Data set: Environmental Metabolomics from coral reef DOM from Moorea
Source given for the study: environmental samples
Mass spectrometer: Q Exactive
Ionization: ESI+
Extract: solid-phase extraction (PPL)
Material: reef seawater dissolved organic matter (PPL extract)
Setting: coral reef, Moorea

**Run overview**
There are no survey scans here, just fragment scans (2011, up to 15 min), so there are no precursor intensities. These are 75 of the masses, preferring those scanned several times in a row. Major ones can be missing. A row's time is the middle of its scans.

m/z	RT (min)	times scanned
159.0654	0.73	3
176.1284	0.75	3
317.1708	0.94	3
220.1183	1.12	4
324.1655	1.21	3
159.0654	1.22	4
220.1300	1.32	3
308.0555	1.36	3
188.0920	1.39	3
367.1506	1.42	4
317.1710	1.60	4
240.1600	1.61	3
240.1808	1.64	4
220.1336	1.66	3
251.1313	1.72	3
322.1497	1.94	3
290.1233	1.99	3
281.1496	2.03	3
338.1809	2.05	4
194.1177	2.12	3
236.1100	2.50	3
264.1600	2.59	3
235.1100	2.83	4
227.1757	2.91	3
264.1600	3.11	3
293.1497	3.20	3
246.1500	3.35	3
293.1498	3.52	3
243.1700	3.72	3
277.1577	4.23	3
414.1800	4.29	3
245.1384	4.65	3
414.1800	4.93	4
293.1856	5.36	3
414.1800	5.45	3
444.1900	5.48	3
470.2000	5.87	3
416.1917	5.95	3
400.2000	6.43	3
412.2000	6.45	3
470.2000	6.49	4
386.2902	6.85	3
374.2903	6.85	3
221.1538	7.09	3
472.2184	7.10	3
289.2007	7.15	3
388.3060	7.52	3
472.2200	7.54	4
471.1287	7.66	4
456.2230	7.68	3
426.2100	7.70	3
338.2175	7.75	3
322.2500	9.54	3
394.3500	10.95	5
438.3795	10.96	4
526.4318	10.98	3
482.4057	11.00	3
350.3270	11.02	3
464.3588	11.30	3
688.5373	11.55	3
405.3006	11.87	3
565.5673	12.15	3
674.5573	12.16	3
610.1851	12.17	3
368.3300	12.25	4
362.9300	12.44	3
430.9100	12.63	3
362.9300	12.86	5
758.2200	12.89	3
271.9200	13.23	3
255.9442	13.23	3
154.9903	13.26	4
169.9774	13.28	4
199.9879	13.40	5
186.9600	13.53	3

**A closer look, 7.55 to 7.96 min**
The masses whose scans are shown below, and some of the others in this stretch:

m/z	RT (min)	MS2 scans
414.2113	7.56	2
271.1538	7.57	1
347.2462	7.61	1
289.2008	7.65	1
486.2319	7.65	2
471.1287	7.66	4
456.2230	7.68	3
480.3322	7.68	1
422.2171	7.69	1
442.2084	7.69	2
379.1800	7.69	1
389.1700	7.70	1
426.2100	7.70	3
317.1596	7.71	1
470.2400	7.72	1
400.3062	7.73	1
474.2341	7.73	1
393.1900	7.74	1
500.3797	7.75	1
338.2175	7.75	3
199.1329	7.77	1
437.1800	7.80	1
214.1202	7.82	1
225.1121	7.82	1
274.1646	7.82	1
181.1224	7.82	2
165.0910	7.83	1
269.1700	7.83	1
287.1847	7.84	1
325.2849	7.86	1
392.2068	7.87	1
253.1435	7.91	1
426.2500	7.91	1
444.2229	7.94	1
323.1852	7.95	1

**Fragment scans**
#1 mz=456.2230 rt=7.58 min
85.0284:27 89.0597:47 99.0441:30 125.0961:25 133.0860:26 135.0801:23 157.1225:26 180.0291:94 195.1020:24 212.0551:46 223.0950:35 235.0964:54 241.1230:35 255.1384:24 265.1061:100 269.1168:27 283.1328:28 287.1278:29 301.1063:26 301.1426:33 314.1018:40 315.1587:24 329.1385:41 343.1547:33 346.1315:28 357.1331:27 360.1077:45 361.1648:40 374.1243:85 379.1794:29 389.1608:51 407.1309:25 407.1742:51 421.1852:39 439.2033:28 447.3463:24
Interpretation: Losses from the precursor: H2O + NH3 to 421.1852. The ion is C22H34NO9+.

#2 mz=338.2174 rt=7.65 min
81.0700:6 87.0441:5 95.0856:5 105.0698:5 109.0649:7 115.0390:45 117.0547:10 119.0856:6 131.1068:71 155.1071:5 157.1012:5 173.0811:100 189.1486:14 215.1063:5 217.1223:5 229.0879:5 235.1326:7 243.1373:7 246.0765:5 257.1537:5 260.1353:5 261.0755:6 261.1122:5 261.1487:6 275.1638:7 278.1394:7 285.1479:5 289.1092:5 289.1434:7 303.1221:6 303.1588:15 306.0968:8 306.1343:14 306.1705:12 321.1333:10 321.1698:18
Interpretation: C15H32NO7+; most likely C15H28O7 as [M+NH4]+. No structure assigned.

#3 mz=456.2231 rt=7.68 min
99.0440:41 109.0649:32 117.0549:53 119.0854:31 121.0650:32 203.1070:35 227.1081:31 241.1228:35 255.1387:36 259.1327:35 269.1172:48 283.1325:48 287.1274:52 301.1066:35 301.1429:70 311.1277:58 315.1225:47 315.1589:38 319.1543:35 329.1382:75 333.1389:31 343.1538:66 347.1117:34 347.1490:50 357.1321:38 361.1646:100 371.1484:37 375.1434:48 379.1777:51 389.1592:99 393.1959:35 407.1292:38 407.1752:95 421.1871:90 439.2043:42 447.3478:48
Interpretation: C22H34NO9+; most likely C22H30O9 as [M+NH4]+. No structure assigned.

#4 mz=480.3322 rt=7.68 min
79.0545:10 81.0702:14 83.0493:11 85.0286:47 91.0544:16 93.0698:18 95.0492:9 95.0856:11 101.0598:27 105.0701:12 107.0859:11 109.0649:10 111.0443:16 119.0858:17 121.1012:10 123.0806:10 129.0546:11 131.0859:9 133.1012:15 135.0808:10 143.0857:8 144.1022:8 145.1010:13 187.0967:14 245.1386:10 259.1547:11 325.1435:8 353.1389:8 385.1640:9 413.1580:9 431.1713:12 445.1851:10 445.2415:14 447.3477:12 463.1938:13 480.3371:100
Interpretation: [M+H]+ of CAR 20:4;O2, C27H45NO6 (rule-based lipid annotation).

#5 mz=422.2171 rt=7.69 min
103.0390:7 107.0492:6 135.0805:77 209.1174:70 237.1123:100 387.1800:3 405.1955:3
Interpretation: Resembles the [M+NH4]+ spectrum of Bisphenol A (2,3-dihydroxypropyl) glycidyl ether (CC(C)(c1ccc(OCC(O)CO)cc1)c1ccc(OCC2CO2)cc1, m/z 376.2118); the precursor differs by +CH2O2. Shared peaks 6, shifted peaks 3. Formula C22H28O7, [M+NH4]+. The formula is firmer than the structure.

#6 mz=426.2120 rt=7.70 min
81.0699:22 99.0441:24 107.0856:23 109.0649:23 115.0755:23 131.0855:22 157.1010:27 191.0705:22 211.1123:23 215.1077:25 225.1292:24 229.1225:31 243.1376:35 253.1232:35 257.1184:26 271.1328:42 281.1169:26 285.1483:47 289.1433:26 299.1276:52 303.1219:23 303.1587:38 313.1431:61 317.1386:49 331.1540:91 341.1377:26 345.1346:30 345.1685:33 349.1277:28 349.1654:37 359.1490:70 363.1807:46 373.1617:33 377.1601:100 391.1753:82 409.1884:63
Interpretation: C21H32NO8+; most likely C21H28O8 as [M+NH4]+. No structure assigned.

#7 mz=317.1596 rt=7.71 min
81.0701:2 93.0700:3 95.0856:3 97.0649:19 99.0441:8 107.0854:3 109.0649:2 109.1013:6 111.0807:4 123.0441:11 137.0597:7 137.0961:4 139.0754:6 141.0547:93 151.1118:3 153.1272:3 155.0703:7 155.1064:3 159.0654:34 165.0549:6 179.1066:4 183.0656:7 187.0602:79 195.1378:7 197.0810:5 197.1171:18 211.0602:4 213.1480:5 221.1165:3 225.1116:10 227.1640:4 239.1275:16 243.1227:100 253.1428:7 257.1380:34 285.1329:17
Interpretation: C15H25O7+; most likely C15H24O7 as [M+H]+. No structure assigned.

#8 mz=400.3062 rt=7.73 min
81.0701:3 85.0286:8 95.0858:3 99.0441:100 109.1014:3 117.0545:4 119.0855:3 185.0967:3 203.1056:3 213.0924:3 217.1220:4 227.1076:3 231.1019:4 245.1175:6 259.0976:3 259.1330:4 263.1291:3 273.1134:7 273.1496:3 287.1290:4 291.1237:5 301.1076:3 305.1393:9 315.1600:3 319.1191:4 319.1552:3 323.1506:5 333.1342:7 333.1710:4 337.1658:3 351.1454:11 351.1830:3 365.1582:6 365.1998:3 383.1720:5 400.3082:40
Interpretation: Tentative composition C22H42NO5+. This scan alone may not settle the call.

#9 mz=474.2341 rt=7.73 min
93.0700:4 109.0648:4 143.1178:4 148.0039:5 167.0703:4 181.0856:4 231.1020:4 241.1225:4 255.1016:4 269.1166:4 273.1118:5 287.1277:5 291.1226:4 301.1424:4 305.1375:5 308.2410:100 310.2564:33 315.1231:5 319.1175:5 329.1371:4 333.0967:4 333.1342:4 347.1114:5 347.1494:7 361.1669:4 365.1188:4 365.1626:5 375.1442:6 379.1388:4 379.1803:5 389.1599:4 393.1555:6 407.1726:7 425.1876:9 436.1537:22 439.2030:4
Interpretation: Tentative composition C22H36NO10+. This ion alone may not settle the call.

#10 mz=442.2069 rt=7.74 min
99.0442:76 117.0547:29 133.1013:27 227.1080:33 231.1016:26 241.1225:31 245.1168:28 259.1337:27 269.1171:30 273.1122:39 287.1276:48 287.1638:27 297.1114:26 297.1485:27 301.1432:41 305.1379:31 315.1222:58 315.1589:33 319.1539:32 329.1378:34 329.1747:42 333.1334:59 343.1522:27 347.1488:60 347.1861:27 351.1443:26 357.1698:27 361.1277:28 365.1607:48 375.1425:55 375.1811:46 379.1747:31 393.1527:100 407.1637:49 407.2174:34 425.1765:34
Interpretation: Losses from the precursor: C3H9NO2 to 351.1443. C21H32NO9+; most likely C21H28O9 as [M+NH4]+. No structure assigned.

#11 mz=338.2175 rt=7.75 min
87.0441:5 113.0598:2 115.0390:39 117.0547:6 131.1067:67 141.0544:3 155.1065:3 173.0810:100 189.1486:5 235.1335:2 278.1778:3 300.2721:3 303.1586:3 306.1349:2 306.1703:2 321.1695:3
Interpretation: C15H32NO7+; most likely C15H28O7 as [M+NH4]+. No structure assigned.

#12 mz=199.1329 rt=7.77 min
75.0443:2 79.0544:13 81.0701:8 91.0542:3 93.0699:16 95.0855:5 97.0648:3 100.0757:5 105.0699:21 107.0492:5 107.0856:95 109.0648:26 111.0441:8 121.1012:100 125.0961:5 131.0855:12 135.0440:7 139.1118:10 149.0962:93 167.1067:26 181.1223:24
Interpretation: C11H19O3+; most likely C11H18O3 as [M+H]+. No structure assigned.

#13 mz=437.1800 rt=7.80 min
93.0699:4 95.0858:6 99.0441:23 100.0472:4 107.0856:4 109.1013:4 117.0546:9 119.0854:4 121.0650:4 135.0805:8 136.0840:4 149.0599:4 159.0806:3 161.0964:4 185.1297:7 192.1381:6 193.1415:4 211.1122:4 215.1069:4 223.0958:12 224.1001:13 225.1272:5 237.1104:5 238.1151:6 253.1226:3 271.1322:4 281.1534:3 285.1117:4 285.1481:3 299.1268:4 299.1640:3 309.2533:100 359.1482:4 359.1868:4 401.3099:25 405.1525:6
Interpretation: Small ions: 135.0805 C9H11O+, 117.0546 C5H9O3+, 99.0441 C5H7O2+, 95.0858 C7H11+. No formula scored well. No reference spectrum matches.

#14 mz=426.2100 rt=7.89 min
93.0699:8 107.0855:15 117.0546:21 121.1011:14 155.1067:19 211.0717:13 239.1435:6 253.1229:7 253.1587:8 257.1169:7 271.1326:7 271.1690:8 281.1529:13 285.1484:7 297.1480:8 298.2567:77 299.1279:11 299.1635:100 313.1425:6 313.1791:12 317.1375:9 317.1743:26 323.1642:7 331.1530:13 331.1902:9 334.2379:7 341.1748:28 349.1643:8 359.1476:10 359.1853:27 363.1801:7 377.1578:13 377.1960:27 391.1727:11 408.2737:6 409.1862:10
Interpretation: Losses from the precursor: H2O + NH3 to 391.1727. The ion is C19H33NNaO8+. This ion alone may not settle the call.

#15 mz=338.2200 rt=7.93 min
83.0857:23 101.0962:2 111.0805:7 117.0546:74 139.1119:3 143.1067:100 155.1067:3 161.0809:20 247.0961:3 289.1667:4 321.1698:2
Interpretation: Small ions: 143.1067 C8H15O2+, 117.0546 C5H9O3+, 111.0805 C7H11O+, 83.0857 C6H11+. No formula scored well. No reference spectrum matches.

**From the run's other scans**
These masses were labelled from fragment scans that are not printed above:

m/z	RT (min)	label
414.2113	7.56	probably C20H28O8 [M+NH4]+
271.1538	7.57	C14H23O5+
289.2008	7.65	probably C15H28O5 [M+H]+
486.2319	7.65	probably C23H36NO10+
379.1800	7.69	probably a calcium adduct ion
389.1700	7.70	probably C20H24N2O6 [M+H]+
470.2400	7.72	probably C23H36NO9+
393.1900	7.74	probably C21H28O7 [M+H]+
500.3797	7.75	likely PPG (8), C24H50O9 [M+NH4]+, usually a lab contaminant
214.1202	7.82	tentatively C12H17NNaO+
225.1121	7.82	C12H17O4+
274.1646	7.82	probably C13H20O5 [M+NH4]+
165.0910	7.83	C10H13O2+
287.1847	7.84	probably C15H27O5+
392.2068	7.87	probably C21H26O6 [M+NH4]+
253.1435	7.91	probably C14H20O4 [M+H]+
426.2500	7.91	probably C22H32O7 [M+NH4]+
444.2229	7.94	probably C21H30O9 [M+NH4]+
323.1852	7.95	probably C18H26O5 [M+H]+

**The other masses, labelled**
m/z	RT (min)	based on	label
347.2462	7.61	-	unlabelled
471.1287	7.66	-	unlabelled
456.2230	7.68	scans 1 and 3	probably C22H30O9 [M+NH4]+
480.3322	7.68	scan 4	CAR 20:4;O2, C27H45NO6 [M+H]+
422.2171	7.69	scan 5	probably C22H28O7 [M+NH4]+
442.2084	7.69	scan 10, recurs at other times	probably C21H28O9 [M+NH4]+ (perhaps background, or a peak's tail)
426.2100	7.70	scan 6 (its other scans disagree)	probably C21H28O8 [M+NH4]+
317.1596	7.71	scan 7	probably C15H24O7 [M+H]+
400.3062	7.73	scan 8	tentatively C22H42NO5+
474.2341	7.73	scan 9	tentatively C22H36NO10+
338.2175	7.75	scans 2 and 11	probably C15H28O7 [M+NH4]+, in a PEG-type series, so probably a contaminant
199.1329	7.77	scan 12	probably C11H18O3 [M+H]+
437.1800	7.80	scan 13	unlabelled
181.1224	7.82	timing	probably [M+H-H2O]+ of the molecule that gives 199.1329 (C11H18O3)
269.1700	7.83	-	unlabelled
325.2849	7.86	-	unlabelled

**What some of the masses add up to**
- At 7.77 min, 2 masses probably come from one molecule, C11H18O3: 199.1329 [M+H]+ and 181.1224 [M+H-H2O]+.